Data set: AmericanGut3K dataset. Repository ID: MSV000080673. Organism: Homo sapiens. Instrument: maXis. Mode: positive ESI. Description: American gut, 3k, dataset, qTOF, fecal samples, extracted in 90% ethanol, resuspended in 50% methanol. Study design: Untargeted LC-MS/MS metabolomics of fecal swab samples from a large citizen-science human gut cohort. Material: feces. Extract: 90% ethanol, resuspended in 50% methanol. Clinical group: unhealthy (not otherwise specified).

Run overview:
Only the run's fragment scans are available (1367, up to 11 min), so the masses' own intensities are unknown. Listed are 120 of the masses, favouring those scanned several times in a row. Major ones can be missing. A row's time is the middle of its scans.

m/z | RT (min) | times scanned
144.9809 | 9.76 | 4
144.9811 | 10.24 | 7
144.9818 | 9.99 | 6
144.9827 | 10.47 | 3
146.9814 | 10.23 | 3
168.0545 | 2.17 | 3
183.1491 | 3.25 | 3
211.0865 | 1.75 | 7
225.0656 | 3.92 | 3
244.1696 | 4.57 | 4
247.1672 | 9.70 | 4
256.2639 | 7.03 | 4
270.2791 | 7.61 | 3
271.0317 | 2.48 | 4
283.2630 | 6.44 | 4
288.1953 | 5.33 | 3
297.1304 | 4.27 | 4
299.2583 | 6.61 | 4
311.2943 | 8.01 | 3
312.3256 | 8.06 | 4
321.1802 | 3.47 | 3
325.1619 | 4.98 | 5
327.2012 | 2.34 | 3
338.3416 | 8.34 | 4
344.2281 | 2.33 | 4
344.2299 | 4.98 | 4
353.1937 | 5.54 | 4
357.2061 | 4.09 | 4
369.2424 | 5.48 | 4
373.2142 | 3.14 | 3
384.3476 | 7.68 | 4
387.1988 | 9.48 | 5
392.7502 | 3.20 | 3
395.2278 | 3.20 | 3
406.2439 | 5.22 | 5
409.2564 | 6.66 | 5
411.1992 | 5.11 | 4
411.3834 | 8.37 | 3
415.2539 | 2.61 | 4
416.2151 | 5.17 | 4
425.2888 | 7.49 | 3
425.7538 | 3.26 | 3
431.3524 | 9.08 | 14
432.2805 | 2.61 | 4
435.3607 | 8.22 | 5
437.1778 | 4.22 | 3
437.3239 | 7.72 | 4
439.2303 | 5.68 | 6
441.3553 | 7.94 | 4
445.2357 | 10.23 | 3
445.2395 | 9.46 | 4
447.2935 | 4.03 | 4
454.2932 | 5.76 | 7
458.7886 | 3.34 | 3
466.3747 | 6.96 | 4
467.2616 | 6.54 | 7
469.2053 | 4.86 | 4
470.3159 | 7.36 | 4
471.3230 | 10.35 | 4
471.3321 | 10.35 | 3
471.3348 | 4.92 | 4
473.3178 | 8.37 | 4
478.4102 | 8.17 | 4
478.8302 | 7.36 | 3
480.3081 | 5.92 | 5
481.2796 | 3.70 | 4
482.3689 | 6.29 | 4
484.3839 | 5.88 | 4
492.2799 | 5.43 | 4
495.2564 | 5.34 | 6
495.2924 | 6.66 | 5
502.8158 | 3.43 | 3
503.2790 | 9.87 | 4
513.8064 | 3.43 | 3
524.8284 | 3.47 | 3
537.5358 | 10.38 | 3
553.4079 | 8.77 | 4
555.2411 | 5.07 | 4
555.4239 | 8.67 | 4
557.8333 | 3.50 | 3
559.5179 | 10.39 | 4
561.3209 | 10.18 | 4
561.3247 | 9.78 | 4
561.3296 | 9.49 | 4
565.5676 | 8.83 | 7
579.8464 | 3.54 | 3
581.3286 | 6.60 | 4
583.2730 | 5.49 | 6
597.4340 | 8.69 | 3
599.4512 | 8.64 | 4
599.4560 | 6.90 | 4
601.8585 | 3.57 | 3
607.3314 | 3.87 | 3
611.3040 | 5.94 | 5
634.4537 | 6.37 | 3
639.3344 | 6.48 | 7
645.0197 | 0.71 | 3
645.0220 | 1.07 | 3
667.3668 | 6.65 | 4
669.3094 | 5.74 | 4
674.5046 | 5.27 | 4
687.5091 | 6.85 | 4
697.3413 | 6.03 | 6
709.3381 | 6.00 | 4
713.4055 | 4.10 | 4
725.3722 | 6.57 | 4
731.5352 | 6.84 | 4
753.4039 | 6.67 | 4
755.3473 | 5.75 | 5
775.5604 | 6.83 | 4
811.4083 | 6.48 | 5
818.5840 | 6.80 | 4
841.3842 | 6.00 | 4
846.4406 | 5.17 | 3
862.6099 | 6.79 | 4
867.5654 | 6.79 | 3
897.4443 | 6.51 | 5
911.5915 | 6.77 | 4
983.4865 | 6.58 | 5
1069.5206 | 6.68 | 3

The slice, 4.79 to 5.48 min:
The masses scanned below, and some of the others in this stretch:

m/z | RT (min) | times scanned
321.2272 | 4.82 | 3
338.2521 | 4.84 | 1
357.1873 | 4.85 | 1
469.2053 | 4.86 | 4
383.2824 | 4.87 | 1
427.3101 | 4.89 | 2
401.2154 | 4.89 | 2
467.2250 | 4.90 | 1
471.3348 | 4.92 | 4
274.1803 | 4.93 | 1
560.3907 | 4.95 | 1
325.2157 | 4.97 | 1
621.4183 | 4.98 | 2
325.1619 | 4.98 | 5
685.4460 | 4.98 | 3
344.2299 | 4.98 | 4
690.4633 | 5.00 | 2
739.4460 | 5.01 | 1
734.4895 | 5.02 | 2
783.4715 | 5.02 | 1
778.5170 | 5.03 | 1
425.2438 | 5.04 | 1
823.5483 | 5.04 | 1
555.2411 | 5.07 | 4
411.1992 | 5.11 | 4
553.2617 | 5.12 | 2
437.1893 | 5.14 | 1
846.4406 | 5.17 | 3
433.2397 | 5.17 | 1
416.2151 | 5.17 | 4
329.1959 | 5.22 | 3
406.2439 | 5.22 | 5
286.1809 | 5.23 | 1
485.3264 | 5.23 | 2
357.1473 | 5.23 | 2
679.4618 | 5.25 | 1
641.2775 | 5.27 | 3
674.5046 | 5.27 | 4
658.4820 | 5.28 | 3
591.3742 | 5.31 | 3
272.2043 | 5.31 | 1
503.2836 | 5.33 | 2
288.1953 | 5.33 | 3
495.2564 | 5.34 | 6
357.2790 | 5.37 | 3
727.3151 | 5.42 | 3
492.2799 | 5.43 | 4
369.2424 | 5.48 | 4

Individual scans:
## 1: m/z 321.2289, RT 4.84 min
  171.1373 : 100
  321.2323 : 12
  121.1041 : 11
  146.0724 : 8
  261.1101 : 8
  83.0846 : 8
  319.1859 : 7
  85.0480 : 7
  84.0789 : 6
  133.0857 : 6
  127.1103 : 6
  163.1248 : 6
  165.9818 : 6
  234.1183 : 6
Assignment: [M+H]+ of C16H32O6, probably 2-[2-[2-(2-hydroxyethoxy)ethoxy]ethoxy]ethyl octanoate, CCCCCCCC(=O)OCCOCCOCCOCCO. Confidence 0.73. Class: Fatty Acyls. A better scan would help confirm this.
Candidates for C16H32O6 [M+H]+, with the chance of each:
2-[2-[2-(2-hydroxyethoxy)ethoxy]ethoxy]ethyl octanoate, CCCCCCCC(=O)OCCOCCOCCOCCO: 0.73
none of these: 0.27
Fragment ions:
83.0846 C6H11+
133.0857 C6H13O3+ from *CCOCCOCCO
171.1373 C10H19O2+ from *CCOC(=O)CCCCCCC

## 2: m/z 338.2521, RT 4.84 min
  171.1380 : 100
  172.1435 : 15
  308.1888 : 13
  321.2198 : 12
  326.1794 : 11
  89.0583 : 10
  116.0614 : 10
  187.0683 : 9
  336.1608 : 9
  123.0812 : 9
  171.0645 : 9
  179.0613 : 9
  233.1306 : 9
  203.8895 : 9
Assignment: Elutes with scan 1, and the two masses fit one molecule, C16H32O6, as [M+H]+ there and [M+NH4]+ here. That would make the ion C16H36NO6+.
Fragment ions:
123.0812 C8H11O+
171.0645 C8H11O4+
171.1380 C10H19O2+

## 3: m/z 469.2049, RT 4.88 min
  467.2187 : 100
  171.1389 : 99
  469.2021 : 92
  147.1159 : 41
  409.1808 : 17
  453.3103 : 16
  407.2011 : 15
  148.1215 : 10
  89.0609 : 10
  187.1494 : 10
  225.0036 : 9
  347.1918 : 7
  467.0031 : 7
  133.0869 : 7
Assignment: Best ion formula, uncertain: C21H34NaO10+. A better scan would help confirm this.

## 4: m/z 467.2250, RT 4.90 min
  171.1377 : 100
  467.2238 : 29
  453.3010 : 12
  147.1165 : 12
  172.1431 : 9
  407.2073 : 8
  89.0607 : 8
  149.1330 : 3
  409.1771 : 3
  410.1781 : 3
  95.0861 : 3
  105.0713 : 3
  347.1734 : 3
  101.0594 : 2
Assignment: Best ion formula, uncertain: C22H36NaO9+. A better scan would help confirm this. Confidence 0.70.
Fragment ions:
147.1165 C11H15+
171.1377 C10H19O2+
407.2073 C22H31O7+
467.2238 C22H36NaO9+ precursor

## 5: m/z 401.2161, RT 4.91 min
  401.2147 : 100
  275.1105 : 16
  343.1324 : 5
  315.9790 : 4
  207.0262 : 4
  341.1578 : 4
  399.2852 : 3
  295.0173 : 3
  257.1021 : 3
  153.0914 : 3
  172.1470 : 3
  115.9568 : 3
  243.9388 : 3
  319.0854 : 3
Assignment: Composition C18H34NaO8+; not identified further. A better scan would help confirm this.

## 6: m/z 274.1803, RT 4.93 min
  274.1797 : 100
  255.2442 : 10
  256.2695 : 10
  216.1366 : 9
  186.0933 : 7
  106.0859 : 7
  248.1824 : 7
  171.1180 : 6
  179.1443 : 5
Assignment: Best ion formula, uncertain: C17H24NO2+.

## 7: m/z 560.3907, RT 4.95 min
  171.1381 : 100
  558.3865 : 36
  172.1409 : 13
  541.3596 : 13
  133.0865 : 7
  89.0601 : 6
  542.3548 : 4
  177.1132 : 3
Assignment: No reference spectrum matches. No formula scored well. Fragments with one fitting formula: 171.1381 C10H19O2+, 133.0865 C6H13O3+, 89.0601 C4H9O2+.

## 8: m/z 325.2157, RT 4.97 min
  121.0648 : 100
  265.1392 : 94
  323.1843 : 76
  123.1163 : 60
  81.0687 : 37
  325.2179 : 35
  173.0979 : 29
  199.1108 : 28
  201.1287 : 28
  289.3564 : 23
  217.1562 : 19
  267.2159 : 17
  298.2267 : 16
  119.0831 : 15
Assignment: Best ion formula, uncertain: C22H29O2+.

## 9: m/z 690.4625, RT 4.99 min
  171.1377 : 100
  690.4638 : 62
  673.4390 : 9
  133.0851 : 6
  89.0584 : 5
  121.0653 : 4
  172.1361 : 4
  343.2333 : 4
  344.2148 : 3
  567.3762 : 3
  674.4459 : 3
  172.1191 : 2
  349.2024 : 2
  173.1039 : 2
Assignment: [M+NH4]+ of C32H64O14, probably CCCCCCCC(=O)OCCOCCOCCOCCOCCOCCOCCOCCOCCOCCOCCOCCO. Confidence 0.74. Class: Fatty Acyls.
Candidates for C32H64O14 [M+NH4]+, with the chance of each:
CCCCCCCC(=O)OCCOCCOCCOCCOCCOCCOCCOCCOCCOCCOCCOCCO: 0.74
none of these: 0.26
Fragment ions:
121.0653 C8H9O+
133.0851 C6H13O3+ from *CCOCCOCCO
171.1377 C10H19O2+ from *CCOC(=O)CCCCCCC
673.4390 C32H65O14+ (loss of NH3)
690.4638 C32H68NO14+ precursor

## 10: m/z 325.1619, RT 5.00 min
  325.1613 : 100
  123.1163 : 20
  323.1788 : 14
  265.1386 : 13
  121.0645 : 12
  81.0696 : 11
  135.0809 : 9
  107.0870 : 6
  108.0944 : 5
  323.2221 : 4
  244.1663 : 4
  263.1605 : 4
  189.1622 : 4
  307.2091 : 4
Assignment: Best ion formula, uncertain: C15H26NaO6+.

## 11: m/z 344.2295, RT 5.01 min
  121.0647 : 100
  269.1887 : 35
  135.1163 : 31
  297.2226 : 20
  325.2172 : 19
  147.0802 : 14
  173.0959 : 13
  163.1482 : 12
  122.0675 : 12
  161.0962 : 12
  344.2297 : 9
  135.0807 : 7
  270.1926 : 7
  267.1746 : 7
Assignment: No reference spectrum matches. No formula scored well. Fragments with one fitting formula: 163.1482 C12H19+, 135.1163 C10H15+, 135.0807 C9H11O+.

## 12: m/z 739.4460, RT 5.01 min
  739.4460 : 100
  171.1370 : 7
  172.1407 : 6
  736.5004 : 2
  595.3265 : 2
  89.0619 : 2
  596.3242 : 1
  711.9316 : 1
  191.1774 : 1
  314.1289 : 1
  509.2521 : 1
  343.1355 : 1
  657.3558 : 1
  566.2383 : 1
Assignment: Composition C34H68NaO15+; not identified further. This ion alone may not settle the call.

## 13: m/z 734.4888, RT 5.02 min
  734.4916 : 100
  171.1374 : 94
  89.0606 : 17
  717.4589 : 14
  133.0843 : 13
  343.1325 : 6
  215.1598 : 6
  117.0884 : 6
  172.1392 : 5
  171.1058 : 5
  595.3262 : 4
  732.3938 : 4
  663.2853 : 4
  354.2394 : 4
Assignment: Best ion formula, uncertain: C34H72NO15+. This ion alone may not settle the call. Confidence 0.82.
Fragment ions:
171.1374 C10H19O2+
717.4589 C34H69O15+ (loss of NH3)
734.4916 C34H72NO15+ precursor

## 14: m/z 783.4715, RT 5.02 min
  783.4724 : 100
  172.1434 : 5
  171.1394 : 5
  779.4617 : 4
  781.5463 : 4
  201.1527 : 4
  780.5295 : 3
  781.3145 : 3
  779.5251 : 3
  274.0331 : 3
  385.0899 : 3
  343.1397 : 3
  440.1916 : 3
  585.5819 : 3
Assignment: Best ion formula, uncertain: C36H72NaO16+. A better scan would help confirm this.

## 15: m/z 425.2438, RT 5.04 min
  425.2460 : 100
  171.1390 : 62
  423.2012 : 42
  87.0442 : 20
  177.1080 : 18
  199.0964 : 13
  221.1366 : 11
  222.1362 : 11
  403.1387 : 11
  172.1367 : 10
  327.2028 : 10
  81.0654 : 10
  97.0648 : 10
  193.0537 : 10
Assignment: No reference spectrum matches. No formula scored well. Fragments with one fitting formula: 97.0648 C6H9O+, 87.0442 C4H7O2+.

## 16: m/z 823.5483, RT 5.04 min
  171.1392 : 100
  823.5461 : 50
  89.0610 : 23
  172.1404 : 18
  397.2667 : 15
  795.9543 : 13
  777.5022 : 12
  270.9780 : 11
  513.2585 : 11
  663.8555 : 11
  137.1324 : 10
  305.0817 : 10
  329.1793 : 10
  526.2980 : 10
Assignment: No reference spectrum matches. No formula scored well. Mass differences fit C2H6O to 777.5022. Fragments with one fitting formula: 137.1324 C10H17+.

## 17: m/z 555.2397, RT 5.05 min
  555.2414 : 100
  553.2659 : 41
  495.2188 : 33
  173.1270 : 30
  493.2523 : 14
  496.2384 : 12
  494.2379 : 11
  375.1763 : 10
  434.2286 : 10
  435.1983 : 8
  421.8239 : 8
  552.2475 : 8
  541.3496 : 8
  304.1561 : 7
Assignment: Best ion formula, uncertain: C25H40NaO12+. A better scan would help confirm this.

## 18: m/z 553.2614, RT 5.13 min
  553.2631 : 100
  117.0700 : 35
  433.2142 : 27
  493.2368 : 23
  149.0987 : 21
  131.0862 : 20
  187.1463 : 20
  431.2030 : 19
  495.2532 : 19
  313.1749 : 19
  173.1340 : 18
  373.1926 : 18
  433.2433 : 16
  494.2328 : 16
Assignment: Best ion formula, uncertain: C26H42NaO11+. Confidence 0.60.
Fragment ions:
117.0700 C9H9+
131.0862 C10H11+
313.1749 C18H26NaO3+
433.2433 C21H37O9+
493.2368 C24H38NaO9+ (loss of C2H4O2)
495.2532 C24H40NaO9+ (loss of C2H2O2)
553.2631 C26H42NaO11+ precursor

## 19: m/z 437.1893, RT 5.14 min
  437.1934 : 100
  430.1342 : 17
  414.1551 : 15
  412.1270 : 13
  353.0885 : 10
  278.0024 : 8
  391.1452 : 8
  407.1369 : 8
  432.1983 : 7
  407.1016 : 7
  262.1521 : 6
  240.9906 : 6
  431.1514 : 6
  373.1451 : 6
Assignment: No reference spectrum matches. No formula scored well. Mass differences fit C2H6O to 391.1452.

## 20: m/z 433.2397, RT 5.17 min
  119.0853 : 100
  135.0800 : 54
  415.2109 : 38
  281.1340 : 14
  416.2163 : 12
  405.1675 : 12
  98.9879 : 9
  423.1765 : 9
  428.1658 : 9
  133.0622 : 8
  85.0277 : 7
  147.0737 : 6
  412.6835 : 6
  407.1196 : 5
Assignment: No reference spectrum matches. No formula scored well. Fragments with one fitting formula: 119.0853 C9H11+, 85.0277 C4H5O2+.

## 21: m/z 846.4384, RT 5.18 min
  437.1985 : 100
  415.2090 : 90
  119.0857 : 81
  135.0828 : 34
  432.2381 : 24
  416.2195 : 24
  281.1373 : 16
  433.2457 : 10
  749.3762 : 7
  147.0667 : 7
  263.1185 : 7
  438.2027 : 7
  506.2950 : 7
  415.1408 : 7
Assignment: Best ion formula, uncertain: C48H64NO12+. This ion alone may not settle the call. Confidence 0.68.
Fragment ions:
119.0857 C9H11+
281.1373 C15H21O5+
415.2090 C24H31O6+
416.2195 C27H30NO3+
432.2381 C24H34NO6+
433.2457 C24H35NO6+•
506.2950 C24H44NO10+

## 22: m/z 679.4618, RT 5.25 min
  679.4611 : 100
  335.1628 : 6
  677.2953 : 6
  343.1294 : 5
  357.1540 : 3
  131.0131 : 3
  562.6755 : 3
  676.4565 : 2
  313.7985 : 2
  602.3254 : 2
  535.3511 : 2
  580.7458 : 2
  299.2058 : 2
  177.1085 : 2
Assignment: Best ion formula, uncertain: C33H68NaO12+. This ion alone may not settle the call.

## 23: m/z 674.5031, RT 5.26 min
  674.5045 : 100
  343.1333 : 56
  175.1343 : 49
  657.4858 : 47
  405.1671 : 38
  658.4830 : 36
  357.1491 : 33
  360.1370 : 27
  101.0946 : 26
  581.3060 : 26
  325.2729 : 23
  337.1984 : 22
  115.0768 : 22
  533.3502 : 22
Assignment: Composition C33H72NO12+; not identified further. A better scan would help confirm this.

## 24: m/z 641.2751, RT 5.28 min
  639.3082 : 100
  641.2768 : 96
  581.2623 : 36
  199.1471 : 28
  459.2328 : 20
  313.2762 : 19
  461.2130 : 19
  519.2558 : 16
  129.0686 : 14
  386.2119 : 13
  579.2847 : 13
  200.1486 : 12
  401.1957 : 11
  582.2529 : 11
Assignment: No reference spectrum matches. No formula scored well. Mass differences fit C6H12O6 to 461.2130.

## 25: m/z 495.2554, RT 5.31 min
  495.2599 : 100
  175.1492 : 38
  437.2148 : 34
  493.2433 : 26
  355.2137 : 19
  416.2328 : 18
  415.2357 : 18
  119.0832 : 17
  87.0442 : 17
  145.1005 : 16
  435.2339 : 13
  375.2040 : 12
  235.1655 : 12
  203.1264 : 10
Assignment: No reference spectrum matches. No formula scored well. Mass differences fit C2H4O2 to 435.2339. Fragments with one fitting formula: 145.1005 C11H13+, 87.0442 C4H7O2+.

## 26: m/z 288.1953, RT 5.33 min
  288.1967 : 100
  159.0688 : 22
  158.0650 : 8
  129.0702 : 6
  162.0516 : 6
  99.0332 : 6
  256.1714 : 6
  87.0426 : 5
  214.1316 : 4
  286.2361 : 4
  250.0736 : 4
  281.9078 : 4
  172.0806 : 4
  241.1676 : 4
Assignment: Best ion formula, uncertain: C18H26NO2+. A better scan would help confirm this.

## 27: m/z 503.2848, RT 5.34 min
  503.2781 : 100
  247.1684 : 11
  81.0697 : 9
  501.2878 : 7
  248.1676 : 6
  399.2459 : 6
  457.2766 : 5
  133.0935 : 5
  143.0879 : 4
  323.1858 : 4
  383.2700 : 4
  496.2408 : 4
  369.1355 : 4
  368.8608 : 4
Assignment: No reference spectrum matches. No formula scored well. Mass differences fit CH2O2 to 457.2766. Fragments with one fitting formula: 81.0697 C6H9+.

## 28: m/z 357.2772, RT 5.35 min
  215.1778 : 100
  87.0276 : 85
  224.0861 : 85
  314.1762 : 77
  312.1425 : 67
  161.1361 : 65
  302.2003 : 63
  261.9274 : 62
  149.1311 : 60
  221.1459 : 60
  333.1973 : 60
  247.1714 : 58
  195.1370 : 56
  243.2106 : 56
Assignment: Composition C24H37O2+; not identified further. A better scan would help confirm this.

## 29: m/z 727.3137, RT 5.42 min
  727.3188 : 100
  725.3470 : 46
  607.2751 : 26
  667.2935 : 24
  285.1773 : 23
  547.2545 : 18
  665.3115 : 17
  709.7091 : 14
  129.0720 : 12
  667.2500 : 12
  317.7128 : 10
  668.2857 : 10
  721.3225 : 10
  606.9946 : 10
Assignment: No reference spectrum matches. No formula scored well. Mass differences fit C2H4O2 to 667.2935.

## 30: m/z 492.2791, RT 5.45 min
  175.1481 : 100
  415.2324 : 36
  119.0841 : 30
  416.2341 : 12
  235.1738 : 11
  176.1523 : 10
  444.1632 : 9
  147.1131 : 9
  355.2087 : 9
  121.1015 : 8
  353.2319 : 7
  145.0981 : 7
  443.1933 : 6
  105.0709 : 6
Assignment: Likely formula C23H38O10 ([M+NH4]+, ion C23H42NO10+). A better scan would help confirm this. Confidence 0.87.
Fragment ions:
121.1015 C9H13+
175.1481 C13H19+
353.2319 C20H33O5+
355.2087 C19H31O6+
415.2324 C21H35O8+ (loss of C2H7NO2)

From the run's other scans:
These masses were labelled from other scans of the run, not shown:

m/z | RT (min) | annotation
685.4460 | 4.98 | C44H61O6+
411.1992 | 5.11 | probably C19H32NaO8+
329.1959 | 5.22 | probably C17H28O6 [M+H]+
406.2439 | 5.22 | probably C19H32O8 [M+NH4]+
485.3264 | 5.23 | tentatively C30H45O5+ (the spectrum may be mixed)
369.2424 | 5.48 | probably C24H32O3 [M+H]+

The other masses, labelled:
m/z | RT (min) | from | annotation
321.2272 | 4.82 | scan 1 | likely 2-[2-[2-(2-hydroxyethoxy)ethoxy]ethoxy]ethyl octanoate, C16H32O6 [M+H]+, usually a lab contaminant
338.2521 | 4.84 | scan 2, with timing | probably [M+NH4]+ of the molecule that gives 321.2272 (C16H32O6), usually a lab contaminant
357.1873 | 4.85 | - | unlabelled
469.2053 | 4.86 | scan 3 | tentatively C21H34NaO10+
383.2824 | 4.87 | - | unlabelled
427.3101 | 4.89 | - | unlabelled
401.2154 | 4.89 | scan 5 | probably C18H34NaO8+
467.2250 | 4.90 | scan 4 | tentatively C22H36NaO9+
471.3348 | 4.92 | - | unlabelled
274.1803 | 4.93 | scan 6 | tentatively C17H24NO2+
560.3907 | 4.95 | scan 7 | unlabelled
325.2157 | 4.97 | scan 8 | tentatively C22H29O2+
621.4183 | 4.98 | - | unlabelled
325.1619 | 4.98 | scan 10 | tentatively C15H26NaO6+
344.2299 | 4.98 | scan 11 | unlabelled
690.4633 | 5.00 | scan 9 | likely CCCCCCCC(=O)OCCOCCOCCOCCOCCOCCOCCOCCOCCOCCOCCOCCO, C32H64O14 [M+NH4]+, usually a lab contaminant
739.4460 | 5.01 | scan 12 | probably C34H68NaO15+
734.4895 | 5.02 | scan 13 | tentatively C34H72NO15+
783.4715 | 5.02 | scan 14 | tentatively C36H72NaO16+
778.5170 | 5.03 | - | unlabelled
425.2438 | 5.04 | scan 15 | unlabelled
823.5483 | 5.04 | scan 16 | unlabelled
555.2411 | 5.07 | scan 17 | tentatively C25H40NaO12+
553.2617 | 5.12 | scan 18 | tentatively C26H42NaO11+
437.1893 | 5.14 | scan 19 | unlabelled
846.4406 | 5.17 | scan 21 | tentatively C48H64NO12+
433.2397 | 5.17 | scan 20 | unlabelled
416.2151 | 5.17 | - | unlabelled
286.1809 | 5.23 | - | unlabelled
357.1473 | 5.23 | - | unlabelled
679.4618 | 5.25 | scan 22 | tentatively C33H68NaO12+
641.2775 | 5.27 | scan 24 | unlabelled
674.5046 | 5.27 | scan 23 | probably C33H72NO12+
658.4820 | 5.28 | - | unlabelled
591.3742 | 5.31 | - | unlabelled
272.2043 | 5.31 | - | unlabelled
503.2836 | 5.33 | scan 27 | unlabelled
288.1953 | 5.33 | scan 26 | tentatively C18H26NO2+
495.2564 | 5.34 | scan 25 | unlabelled
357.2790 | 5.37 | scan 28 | probably C24H37O2+
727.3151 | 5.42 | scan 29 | unlabelled
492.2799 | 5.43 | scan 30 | probably C23H38O10 [M+NH4]+

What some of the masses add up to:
- At 4.82 min, 2 masses probably come from one molecule, likely 2-[2-[2-(2-hydroxyethoxy)ethoxy]ethoxy]ethyl octanoate (C16H32O6), usually a lab contaminant: 321.2272 [M+H]+ and 338.2521 [M+NH4]+.